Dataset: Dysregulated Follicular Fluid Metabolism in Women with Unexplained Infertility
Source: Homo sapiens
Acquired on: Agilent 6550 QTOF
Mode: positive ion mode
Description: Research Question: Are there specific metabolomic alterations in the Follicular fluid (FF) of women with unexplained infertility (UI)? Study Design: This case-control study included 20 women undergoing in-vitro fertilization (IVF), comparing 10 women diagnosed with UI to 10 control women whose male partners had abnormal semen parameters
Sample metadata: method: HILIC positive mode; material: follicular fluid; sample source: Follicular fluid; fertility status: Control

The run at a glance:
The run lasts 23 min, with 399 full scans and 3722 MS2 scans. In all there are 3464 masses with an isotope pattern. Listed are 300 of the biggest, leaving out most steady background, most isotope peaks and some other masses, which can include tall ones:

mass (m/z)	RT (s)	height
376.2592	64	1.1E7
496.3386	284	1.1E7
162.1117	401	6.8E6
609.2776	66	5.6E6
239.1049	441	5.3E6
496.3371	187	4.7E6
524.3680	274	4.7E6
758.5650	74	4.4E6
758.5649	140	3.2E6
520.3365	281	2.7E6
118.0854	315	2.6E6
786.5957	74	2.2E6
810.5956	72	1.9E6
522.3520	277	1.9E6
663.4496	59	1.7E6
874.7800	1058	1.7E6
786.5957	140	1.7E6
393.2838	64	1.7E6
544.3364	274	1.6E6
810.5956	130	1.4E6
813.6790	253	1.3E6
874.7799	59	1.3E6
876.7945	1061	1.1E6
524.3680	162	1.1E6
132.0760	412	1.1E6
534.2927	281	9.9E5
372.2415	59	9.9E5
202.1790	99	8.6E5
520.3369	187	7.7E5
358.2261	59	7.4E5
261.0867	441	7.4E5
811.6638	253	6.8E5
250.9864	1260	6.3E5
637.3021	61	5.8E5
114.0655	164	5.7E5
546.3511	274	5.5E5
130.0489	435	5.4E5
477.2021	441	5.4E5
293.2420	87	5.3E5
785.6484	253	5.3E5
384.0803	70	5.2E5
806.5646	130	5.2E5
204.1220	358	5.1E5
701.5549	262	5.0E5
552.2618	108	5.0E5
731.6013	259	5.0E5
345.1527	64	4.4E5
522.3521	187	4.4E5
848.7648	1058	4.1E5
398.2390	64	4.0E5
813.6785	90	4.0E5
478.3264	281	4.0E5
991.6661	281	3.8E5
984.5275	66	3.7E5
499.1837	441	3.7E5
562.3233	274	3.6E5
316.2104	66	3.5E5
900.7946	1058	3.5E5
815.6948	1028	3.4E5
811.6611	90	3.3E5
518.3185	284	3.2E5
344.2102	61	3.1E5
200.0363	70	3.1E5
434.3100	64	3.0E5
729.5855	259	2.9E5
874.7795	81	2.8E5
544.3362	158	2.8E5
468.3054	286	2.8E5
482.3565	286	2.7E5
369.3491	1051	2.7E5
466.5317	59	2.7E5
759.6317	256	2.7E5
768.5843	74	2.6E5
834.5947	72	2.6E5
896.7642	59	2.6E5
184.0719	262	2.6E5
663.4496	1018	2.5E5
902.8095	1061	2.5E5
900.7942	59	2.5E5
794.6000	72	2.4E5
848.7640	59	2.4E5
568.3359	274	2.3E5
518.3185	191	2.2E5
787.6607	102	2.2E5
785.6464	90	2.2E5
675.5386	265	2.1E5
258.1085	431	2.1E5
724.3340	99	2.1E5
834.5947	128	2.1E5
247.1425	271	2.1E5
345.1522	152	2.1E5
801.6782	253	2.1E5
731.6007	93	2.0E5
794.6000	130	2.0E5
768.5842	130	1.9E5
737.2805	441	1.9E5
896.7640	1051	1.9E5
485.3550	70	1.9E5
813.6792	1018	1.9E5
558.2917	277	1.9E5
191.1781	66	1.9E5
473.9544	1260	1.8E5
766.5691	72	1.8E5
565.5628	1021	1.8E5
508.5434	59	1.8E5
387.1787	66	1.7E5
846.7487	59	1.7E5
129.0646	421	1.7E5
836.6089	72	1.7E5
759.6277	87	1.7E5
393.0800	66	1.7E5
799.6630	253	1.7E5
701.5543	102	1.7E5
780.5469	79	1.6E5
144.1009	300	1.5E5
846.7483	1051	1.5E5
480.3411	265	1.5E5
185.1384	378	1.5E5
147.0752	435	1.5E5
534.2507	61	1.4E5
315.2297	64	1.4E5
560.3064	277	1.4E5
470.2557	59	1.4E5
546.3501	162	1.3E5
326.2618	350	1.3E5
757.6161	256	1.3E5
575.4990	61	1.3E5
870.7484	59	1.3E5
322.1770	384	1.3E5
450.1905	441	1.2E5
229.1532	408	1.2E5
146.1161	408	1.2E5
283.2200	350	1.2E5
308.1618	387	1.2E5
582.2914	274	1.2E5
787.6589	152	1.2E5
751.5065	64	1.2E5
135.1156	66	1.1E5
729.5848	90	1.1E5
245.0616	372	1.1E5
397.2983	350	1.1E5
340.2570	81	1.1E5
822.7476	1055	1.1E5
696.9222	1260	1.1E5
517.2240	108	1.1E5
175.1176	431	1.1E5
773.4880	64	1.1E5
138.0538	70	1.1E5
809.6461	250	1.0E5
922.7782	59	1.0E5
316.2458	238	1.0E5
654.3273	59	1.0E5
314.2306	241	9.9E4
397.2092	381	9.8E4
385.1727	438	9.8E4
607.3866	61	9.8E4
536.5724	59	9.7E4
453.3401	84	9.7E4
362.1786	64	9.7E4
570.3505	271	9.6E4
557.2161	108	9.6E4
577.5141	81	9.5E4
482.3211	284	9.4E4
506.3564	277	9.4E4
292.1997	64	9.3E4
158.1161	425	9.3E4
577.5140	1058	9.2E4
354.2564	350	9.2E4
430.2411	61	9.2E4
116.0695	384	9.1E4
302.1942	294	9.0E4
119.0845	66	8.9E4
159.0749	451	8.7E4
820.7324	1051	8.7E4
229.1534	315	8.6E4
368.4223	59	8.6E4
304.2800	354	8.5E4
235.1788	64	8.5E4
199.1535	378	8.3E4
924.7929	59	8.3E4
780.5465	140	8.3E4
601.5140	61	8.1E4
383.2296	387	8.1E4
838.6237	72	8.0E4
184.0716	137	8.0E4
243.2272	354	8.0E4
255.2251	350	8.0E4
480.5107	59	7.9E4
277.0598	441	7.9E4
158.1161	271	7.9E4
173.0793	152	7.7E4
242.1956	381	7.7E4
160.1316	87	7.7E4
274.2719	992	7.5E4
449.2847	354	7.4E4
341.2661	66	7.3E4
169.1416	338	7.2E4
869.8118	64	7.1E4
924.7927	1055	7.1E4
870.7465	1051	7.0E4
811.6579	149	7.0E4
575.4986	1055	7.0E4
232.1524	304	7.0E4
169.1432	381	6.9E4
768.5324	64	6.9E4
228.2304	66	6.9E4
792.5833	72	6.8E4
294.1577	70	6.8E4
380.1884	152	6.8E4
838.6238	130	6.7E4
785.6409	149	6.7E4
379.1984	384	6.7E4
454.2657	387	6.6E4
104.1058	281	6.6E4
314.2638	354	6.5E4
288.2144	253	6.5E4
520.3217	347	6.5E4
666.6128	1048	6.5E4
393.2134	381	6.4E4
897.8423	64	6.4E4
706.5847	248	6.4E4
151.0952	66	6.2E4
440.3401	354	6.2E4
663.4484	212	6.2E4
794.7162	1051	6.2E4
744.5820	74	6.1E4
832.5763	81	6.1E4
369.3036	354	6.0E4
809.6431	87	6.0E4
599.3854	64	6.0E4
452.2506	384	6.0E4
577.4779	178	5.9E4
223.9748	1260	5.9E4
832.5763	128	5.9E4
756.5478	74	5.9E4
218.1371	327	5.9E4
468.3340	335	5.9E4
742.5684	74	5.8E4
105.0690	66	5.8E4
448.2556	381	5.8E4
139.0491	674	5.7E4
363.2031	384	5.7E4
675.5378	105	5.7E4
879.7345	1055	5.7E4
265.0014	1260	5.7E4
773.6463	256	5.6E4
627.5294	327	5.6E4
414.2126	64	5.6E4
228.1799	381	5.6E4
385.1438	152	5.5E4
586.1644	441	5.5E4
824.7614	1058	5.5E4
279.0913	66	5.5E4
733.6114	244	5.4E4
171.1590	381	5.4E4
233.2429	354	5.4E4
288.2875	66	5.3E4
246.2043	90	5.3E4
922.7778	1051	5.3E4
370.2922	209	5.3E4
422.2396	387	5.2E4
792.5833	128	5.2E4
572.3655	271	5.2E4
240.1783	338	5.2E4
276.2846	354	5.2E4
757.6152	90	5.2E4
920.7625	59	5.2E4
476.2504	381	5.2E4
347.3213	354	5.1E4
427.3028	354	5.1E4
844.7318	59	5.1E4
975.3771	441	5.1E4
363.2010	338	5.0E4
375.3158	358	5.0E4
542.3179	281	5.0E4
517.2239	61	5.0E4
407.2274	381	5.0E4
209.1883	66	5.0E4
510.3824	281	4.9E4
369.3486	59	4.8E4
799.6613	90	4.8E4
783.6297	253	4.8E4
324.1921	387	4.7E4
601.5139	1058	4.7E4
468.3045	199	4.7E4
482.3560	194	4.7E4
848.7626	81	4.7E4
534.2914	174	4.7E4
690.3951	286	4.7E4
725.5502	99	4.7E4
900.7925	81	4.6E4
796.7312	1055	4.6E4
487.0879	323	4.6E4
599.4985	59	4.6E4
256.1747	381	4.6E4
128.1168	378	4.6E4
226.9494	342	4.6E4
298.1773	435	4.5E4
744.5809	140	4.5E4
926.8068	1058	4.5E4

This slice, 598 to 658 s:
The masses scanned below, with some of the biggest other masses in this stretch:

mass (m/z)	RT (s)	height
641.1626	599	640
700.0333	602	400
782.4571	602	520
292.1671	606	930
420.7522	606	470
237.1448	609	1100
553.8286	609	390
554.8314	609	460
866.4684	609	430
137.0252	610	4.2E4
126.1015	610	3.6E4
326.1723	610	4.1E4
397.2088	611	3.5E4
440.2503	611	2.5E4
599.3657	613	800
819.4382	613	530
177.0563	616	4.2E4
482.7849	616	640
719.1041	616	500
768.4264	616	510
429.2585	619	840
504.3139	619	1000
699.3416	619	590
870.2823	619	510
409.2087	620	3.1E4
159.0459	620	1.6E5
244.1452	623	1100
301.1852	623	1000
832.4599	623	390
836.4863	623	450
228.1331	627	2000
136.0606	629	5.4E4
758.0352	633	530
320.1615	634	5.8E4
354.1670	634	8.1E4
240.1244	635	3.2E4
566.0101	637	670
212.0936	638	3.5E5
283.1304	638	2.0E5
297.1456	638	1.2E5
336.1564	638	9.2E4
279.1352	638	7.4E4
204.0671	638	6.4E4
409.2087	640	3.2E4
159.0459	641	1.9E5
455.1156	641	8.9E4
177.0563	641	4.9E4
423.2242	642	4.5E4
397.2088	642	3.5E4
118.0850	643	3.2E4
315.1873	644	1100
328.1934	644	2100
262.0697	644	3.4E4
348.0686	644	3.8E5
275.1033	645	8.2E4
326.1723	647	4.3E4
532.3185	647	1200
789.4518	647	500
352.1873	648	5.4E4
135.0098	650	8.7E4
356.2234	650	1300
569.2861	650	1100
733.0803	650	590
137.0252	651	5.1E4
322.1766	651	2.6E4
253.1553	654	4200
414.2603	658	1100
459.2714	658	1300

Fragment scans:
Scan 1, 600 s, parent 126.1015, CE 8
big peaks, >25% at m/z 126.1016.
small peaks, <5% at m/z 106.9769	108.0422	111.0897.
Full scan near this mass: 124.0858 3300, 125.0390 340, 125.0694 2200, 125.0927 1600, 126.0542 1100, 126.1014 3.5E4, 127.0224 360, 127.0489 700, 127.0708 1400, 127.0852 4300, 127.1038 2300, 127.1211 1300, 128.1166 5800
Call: Composition C6H12N3+; not identified further. This scan alone may not settle the call.

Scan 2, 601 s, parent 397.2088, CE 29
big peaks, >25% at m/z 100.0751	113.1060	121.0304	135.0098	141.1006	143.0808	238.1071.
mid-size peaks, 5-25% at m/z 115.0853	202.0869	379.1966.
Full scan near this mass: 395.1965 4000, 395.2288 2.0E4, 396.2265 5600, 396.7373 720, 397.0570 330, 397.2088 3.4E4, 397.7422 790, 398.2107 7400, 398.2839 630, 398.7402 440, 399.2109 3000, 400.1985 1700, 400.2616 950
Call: Small ions: 141.1006 C7H13N2O+, 115.0853 C5H11N2O+, 113.1060 C6H13N2+, 100.0751 C5H10NO+. Formula: undetermined. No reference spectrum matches.

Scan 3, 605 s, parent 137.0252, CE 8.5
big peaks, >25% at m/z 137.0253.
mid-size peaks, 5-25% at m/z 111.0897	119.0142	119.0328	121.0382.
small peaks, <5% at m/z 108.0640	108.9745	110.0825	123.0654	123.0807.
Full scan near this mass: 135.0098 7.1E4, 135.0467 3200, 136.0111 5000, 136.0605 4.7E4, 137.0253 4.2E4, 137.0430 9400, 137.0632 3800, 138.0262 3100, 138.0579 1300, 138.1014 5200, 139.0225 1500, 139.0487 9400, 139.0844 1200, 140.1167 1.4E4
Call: Losses from the precursor: H2O to 119.0142. Formula: undetermined. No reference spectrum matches.

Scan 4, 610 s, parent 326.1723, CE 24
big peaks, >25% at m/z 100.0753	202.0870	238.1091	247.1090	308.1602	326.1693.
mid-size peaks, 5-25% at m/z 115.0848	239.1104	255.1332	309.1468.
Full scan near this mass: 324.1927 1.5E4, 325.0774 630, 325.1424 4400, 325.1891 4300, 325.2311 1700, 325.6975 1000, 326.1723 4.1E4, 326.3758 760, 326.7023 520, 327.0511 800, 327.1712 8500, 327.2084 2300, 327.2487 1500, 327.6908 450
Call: Losses from the precursor: NH3 to 309.1468. Small ions: 100.0753 C5H10NO+. Formula: undetermined. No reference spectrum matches.

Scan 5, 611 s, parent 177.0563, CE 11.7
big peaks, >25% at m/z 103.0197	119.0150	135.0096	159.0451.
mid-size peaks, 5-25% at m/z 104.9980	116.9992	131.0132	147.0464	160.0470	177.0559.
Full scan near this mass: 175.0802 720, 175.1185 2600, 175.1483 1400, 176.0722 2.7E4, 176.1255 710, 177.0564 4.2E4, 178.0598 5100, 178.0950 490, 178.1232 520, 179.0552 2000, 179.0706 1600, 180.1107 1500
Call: Reads as aluminium adduct ion (AlC5H12NO4+). Estimated probability 0.73.

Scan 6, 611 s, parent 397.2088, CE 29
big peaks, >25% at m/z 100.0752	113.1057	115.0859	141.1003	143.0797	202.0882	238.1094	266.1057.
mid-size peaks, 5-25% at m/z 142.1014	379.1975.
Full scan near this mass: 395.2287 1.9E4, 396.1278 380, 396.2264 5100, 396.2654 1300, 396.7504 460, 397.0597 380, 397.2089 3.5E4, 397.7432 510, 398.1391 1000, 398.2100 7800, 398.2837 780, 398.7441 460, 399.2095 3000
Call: Losses from the precursor: H2O to 379.1975. Small ions: 115.0859 C5H11N2O+, 100.0752 C5H10NO+. Formula: undetermined. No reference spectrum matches.

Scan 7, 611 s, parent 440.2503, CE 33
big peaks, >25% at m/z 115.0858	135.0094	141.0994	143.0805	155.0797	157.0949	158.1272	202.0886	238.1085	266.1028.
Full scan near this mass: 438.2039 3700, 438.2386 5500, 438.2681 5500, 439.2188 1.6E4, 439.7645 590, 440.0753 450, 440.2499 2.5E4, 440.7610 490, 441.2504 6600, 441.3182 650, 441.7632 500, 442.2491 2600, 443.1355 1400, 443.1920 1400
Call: Small ions: 158.1272 C7H16N3O+, 143.0805 C6H11N2O2+, 115.0858 C5H11N2O+. Formula: undetermined. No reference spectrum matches.

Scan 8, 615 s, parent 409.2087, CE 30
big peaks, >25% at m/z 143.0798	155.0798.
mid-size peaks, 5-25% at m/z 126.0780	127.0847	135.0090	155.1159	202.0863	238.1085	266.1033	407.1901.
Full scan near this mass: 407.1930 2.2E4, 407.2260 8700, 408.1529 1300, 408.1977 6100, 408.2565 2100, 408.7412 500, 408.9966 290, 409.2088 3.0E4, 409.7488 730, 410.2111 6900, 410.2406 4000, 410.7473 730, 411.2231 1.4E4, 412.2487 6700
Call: Small ions: 155.0798 C7H11N2O2+. Formula: undetermined. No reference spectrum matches.

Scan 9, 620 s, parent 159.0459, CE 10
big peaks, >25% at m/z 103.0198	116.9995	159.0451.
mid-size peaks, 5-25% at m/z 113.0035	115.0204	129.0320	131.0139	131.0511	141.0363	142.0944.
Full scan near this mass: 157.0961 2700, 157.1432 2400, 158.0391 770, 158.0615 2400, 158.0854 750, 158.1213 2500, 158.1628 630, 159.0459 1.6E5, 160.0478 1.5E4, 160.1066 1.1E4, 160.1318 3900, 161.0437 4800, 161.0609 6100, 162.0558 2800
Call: Composition C7H11O2S+; not identified further. Possibly formed in the source. Estimated probability 0.91.
Fragment ions:
103.0198 C4H7OS+ loss of C3H4O
115.0204 C5H7OS+ loss of C2H4O
116.9995 C4H5O2S+ loss of C3H6
131.0511 C6H11OS+ loss of CO
141.0363 C7H9OS+ loss of H2O
159.0451 C7H11O2S+ precursor

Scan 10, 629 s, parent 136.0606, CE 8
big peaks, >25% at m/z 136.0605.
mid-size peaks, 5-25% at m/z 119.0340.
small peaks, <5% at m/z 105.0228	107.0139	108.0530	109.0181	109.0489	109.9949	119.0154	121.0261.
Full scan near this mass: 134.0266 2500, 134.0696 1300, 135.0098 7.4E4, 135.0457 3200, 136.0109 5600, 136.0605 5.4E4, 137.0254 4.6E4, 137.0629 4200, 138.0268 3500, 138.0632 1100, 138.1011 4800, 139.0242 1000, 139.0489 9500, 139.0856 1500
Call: Best ion formula, uncertain: C5H6N5+.

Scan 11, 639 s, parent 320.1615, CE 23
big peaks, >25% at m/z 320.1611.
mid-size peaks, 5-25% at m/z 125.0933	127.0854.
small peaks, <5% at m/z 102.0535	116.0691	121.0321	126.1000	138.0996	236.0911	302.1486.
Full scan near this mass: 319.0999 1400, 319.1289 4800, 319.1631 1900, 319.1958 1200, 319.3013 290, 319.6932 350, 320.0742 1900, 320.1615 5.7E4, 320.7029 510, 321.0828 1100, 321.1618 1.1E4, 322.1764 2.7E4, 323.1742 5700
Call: Small ions: 127.0854 C6H11N2O+. Formula candidates: C13H26N3O4S+ 0.27. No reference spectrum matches.

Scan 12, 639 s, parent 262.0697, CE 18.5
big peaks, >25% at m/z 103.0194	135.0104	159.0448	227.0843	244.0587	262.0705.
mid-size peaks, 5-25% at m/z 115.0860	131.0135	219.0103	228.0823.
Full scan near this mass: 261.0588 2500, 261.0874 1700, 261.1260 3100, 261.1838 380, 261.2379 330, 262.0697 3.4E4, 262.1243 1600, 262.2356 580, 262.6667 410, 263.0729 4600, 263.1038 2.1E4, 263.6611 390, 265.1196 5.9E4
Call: Losses from the precursor: H2O to 244.0587, H2S to 228.0823. Small ions: 115.0860 C5H11N2O+. Formula: undetermined. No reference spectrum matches.

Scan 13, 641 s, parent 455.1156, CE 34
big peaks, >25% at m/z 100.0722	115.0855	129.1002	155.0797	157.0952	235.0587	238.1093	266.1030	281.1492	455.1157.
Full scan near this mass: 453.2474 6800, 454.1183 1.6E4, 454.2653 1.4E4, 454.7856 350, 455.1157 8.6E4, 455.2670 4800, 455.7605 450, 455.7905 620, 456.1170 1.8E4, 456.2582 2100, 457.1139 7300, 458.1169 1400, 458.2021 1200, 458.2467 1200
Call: Small ions: 115.0855 C5H11N2O+. Formula: undetermined. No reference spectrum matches.

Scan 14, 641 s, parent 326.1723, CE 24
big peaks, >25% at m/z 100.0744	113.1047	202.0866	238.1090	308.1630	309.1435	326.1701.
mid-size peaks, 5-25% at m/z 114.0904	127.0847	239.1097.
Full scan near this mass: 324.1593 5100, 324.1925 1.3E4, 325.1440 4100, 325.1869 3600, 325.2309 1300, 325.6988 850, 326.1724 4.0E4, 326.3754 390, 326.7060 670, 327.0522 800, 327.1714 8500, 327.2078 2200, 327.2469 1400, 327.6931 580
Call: Small ions: 114.0904 C6H12NO+, 100.0744 C5H10NO+. Formula: undetermined. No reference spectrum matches.

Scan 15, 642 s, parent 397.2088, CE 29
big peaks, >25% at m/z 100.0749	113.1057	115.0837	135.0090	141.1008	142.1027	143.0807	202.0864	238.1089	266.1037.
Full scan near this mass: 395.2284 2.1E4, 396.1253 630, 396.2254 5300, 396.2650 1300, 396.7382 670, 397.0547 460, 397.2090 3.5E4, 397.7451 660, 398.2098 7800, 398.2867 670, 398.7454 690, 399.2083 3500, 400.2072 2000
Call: Small ions: 143.0807 C6H11N2O2+, 141.1008 C7H13N2O+, 100.0749 C5H10NO+. Formula: undetermined. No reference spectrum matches.

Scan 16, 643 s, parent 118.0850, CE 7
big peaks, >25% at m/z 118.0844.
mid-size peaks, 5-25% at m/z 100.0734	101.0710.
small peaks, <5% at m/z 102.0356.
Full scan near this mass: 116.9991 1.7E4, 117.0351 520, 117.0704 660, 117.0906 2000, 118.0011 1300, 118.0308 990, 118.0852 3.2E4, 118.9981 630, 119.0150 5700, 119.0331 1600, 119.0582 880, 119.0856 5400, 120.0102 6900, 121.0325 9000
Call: Composition C5H12NO2+; not identified further. This scan alone may not settle the call.

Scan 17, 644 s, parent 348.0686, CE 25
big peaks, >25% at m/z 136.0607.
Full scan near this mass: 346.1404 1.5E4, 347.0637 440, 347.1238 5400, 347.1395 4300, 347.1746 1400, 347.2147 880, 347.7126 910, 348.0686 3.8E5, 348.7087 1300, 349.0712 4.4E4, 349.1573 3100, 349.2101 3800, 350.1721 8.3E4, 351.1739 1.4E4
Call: [M+H]+ of C10H14N5O7P; probably adenosine 5'-monophosphate, Nc1ncnc2c1ncn2C1OC(COP(=O)(O)O)C(O)C1O or a near isomer. Estimated probability 0.84.
Ranked candidates for C10H14N5O7P [M+H]+:
adenosine 5'-monophosphate, Nc1ncnc2c1ncn2C1OC(COP(=O)(O)O)C(O)C1O, p=0.29
3'-AMP, Nc1ncnc2c1ncn2C1OC(CO)C(OP(=O)(O)O)C1O, p=0.05
2'-Adenylic acid, Nc1ncnc2c1ncn2C1OC(CO)C(O)C1OP(=O)(O)O, p=0.04
none of these, p=0.62
Fragment ions:
136.0607 C5H6N5+

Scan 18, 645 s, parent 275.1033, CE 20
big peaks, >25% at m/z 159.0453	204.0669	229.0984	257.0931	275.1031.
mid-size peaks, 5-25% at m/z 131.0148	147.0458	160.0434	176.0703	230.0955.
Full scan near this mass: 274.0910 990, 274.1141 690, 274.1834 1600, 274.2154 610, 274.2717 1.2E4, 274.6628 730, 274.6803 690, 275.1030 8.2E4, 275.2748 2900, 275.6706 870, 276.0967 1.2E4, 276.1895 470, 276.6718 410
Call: Losses from the precursor: H2O to 257.0931, CH2O2 to 229.0984. Formula: undetermined. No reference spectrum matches.

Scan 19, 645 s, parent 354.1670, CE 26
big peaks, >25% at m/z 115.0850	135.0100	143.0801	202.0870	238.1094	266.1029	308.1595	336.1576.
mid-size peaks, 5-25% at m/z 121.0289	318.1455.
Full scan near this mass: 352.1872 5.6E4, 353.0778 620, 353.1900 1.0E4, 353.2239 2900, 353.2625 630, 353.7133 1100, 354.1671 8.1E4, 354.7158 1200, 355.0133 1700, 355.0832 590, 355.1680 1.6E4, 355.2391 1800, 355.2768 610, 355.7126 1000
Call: Losses from the precursor: H2O to 336.1576, 2 H2O to 318.1455. Small ions: 143.0801 C6H11N2O2+. Formula: undetermined. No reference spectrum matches.

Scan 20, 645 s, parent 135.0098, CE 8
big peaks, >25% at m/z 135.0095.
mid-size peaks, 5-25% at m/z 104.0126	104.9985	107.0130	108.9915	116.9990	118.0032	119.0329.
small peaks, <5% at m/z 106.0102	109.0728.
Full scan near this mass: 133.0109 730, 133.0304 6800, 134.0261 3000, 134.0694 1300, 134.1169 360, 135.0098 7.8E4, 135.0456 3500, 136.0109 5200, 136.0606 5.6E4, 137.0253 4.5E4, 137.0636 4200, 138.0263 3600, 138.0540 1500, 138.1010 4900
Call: Best ion formula, uncertain: C4H7O3S+. Possibly formed in the source.

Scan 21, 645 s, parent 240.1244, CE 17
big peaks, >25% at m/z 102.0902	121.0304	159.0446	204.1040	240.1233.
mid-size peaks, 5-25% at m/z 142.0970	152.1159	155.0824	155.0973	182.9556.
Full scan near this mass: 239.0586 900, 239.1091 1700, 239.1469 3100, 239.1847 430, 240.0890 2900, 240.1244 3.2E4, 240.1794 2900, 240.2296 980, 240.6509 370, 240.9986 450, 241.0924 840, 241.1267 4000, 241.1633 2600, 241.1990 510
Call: Losses from the precursor: 2 H2O to 204.1040. Small ions: 102.0902 C5H12NO+. Formula: undetermined. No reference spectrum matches.

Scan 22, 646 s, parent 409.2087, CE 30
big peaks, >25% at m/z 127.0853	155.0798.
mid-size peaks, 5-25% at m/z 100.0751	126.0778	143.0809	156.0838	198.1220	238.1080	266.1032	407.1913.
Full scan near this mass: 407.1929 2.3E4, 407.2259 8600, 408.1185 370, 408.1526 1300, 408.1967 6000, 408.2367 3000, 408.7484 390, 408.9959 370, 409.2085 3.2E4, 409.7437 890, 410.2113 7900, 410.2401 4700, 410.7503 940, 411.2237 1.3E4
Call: Small ions: 155.0798 C7H11N2O2+, 127.0853 C6H11N2O+, 100.0751 C5H10NO+. Formula: undetermined. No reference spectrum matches.

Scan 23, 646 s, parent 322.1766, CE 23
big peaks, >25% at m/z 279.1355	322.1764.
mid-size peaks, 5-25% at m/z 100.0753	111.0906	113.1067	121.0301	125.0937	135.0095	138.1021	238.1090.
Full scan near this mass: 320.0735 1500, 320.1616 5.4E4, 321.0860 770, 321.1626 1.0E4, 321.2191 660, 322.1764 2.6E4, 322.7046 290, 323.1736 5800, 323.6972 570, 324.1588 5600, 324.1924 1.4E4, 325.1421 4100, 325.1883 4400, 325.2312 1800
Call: Formula candidates: C13H28N3O4S+ 0.61. Top candidate: [M+H]+ of C13H27N3O4S. Under C13H28N3O4S+: assigned product ions: 279.1355 C11H23N2O4S+, 238.1090 C9H20NO4S+, 138.1021 C7H12N3+, 135.0095 C4H7O3S+, 121.0301 C4H9O2S+, 113.1067 C6H13N2+, 111.0906 C6H11N2+, 100.0753 C5H10NO+. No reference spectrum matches.

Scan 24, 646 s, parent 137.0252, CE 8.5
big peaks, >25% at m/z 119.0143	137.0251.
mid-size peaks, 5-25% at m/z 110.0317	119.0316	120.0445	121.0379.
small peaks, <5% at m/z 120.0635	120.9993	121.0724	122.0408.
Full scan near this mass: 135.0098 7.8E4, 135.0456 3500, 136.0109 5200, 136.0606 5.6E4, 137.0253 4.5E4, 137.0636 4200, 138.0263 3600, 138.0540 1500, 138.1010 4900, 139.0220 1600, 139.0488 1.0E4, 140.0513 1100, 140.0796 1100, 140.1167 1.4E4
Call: Best ion formula, uncertain: C4H9O3S+. This scan alone may not settle the call.

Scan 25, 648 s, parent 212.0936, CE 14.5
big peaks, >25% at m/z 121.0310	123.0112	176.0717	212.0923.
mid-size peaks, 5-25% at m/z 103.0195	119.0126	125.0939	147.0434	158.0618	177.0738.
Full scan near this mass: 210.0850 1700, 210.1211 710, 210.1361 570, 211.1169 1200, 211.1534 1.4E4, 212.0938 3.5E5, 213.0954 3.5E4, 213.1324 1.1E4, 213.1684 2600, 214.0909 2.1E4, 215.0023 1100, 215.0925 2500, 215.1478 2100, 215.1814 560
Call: Losses from the precursor: 2 H2O to 176.0717, 3 H2O to 158.0618, C3H9NO2 to 121.0310. Formula: undetermined. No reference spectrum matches.

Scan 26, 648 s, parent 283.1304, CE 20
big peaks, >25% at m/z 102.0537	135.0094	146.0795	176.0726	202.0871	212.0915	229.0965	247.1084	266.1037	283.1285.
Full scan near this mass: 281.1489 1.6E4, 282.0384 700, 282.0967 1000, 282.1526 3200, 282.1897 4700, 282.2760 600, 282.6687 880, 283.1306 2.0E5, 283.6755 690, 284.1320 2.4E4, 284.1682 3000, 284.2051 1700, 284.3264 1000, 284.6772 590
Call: Likely formula C10H22N2O5S ([M+H]+, ion C10H23N2O5S+). Estimated probability 0.75.
Fragment ions:
102.0537 C4H8NO2+
135.0094 C4H7O3S+
146.0795 C6H12NO3+
176.0726 C7H14NO2S+
202.0871 C9H16NO2S+
247.1084 C10H19N2O3S+ loss of 2 H2O
266.1037 C10H20NO5S+ loss of NH3
283.1285 C10H23N2O5S+ precursor

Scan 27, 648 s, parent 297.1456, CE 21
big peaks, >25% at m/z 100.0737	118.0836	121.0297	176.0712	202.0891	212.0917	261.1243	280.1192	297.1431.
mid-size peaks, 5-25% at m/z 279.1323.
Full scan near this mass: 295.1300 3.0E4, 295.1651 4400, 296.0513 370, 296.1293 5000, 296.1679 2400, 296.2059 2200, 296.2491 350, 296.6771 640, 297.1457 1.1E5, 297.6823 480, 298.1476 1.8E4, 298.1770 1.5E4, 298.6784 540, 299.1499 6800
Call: Losses from the precursor: NH3 to 280.1192, 2 H2O to 261.1243. Formula: undetermined. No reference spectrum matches.

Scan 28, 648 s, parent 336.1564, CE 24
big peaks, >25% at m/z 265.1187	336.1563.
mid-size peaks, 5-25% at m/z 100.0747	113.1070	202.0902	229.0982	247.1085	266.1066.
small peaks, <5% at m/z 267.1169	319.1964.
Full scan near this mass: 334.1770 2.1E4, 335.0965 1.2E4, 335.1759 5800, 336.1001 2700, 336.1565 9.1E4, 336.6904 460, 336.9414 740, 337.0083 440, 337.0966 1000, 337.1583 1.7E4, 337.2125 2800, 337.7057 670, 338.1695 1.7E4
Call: Formula candidates: C13H26N3O5S+ 0.69. Top candidate: [M+H]+ of C13H25N3O5S. Under C13H26N3O5S+: assigned ions: 265.1187 C10H21N2O4S+, 247.1085 C10H19N2O3S+, 229.0982 C10H17N2O2S+, 113.1070 C6H13N2+, 100.0747 C5H10NO+. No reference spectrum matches.

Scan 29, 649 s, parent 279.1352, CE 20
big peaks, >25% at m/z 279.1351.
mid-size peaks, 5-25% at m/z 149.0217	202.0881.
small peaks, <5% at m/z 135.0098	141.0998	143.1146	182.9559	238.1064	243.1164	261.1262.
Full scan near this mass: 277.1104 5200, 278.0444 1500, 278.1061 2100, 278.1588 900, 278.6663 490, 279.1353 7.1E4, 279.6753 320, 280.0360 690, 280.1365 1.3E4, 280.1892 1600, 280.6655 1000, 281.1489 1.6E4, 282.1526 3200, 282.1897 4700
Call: Formula: undetermined. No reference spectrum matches.

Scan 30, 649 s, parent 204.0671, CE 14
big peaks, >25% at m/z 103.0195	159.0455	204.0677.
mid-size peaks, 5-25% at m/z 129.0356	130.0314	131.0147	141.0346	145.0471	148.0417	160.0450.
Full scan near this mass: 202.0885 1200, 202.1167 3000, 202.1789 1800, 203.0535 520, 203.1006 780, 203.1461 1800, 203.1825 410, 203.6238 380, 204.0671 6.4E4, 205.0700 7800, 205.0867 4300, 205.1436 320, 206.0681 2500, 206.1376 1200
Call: Losses from the precursor: CH3NO to 159.0455, C2H5NO2 to 129.0356. Formula: undetermined. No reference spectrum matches.

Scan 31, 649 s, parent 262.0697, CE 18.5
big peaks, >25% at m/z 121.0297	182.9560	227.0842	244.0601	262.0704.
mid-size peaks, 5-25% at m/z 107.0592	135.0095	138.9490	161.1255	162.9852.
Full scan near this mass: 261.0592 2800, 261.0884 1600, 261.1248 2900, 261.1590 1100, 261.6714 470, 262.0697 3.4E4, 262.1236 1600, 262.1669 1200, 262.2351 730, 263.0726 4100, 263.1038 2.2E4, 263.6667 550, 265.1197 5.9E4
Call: Losses from the precursor: H2O to 244.0601. Small ions: 107.0592 C6H7N2+. Formula: undetermined. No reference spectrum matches.

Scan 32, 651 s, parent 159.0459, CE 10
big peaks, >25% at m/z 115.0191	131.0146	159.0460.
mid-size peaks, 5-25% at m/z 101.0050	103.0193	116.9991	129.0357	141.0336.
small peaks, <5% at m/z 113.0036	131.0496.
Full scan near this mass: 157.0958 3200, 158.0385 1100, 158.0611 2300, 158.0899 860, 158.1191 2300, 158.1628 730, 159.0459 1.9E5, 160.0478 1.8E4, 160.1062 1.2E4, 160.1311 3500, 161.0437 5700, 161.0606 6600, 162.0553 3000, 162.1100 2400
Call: Composition C7H11O2S+; not identified further. Possibly formed in the source. Estimated probability 0.91.
Fragment ions:
101.0050 C4H5OS+ loss of C3H6O
116.9991 C4H5O2S+ loss of C3H6
129.0357 C6H9OS+ loss of CH2O
131.0146 C5H7O2S+ loss of C2H4
159.0460 C7H11O2S+ precursor

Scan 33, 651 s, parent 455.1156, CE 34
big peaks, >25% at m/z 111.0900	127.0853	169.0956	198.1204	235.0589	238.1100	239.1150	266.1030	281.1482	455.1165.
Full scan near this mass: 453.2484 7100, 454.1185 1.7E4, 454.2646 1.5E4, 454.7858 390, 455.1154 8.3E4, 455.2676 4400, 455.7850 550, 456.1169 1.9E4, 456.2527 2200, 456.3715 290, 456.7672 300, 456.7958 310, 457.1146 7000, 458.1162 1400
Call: Small ions: 169.0956 C8H13N2O2+, 127.0853 C6H11N2O+. Formula: undetermined. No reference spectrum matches.

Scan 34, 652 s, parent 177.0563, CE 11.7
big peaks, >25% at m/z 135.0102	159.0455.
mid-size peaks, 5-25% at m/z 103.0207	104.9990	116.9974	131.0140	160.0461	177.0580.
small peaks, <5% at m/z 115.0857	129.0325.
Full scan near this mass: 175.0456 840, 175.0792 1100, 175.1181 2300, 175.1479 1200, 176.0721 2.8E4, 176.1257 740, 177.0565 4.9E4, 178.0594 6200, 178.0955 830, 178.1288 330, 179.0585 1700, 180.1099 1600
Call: Reads as aluminium adduct ion (AlC5H12NO4+). Estimated probability 0.73.

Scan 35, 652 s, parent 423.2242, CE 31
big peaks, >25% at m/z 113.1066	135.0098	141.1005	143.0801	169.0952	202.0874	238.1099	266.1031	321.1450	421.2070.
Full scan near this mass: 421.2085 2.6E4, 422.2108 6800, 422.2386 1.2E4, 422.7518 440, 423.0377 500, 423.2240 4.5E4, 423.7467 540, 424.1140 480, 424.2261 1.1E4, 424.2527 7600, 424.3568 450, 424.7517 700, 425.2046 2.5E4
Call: Small ions: 143.0801 C6H11N2O2+, 113.1066 C6H13N2+. Formula: undetermined. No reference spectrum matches.

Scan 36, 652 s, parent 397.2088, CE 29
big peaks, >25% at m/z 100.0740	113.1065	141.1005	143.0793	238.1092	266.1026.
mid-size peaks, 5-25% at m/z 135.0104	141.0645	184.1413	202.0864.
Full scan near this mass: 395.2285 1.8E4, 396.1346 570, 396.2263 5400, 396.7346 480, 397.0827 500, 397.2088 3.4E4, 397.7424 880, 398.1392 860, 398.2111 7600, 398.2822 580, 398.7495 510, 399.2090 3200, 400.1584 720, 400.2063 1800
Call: Small ions: 141.0645 C6H9N2O2+, 113.1065 C6H13N2+. Formula: undetermined. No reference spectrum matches.

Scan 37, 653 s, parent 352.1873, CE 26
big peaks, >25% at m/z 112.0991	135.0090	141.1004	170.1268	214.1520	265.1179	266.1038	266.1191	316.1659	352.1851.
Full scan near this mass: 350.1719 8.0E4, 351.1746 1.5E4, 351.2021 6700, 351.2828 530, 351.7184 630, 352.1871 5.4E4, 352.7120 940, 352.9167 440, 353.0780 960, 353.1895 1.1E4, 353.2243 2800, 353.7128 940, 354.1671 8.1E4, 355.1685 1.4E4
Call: Losses from the precursor: 2 H2O to 316.1659. Formula: undetermined. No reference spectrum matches.

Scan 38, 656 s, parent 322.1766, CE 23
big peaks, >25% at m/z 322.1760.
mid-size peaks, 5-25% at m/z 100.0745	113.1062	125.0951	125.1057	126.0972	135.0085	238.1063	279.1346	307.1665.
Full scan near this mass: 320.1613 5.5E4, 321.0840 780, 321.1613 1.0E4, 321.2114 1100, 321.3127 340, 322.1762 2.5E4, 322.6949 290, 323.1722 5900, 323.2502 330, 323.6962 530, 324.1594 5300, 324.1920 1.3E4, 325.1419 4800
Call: Small ions: 125.0951 C8H13O+, 113.1062 C6H13N2+, 100.0745 C5H10NO+. Formula: undetermined. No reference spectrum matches.

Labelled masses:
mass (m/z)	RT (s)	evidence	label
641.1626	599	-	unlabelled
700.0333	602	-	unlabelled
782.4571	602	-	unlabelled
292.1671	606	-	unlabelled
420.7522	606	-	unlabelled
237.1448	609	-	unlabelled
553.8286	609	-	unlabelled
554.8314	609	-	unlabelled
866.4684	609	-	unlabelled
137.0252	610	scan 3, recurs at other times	unlabelled (perhaps background, or a peak's tail)
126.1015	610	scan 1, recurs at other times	probably C6H12N3+ (perhaps background, or a peak's tail)
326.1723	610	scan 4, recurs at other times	unlabelled (perhaps background, or a peak's tail)
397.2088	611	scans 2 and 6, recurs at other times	unlabelled (perhaps background, or a peak's tail)
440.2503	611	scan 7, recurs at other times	unlabelled (perhaps background, or a peak's tail)
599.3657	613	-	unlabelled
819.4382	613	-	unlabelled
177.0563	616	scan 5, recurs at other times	probably an aluminium adduct ion (perhaps background, or a peak's tail)
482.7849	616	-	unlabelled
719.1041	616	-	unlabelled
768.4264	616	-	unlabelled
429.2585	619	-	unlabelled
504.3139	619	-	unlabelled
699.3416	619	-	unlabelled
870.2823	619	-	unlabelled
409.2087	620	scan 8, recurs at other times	unlabelled (perhaps background, or a peak's tail)
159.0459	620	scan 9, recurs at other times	probably C7H11O2S+ (perhaps background, or a peak's tail)
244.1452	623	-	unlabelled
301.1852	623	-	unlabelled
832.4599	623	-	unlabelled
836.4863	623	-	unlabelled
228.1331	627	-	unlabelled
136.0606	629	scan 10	tentatively C5H6N5+
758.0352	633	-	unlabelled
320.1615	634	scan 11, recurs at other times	unlabelled (perhaps background, or a peak's tail)
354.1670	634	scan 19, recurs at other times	unlabelled (perhaps background, or a peak's tail)
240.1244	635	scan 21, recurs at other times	unlabelled (perhaps background, or a peak's tail)
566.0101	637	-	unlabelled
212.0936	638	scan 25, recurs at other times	unlabelled (perhaps background, or a peak's tail)
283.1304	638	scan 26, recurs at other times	probably C10H22N2O5S [M+H]+ (perhaps background, or a peak's tail)
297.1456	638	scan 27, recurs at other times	unlabelled (perhaps background, or a peak's tail)
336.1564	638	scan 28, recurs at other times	unlabelled (perhaps background, or a peak's tail)
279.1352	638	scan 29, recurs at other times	unlabelled (perhaps background, or a peak's tail)
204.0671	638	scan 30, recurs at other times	unlabelled (perhaps background, or a peak's tail)
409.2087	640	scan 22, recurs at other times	unlabelled (perhaps background, or a peak's tail)
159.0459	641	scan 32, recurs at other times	probably C7H11O2S+ (perhaps background, or a peak's tail)
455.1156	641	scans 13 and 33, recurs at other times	unlabelled (perhaps background, or a peak's tail)
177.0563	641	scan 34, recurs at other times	probably an aluminium adduct ion (perhaps background, or a peak's tail)
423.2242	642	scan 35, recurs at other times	unlabelled (perhaps background, or a peak's tail)
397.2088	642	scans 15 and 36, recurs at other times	unlabelled (perhaps background, or a peak's tail)
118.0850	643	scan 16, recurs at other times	probably C5H12NO2+ (perhaps background, or a peak's tail)
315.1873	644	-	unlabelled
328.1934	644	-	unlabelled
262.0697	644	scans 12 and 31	unlabelled
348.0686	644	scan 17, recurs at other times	likely adenosine 5'-monophosphate or an isomer, C10H14N5O7P [M+H]+ (perhaps background, or a peak's tail)
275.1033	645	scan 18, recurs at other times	unlabelled (perhaps background, or a peak's tail)
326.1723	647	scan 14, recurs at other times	unlabelled (perhaps background, or a peak's tail)
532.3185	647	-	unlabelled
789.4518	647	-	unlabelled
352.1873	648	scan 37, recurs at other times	unlabelled (perhaps background, or a peak's tail)
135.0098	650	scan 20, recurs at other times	tentatively C4H7O3S+ (perhaps background, or a peak's tail)
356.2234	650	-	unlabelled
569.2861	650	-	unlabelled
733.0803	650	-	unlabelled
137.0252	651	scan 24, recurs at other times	tentatively C4H9O3S+ (perhaps background, or a peak's tail)
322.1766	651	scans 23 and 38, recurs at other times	unlabelled (perhaps background, or a peak's tail)
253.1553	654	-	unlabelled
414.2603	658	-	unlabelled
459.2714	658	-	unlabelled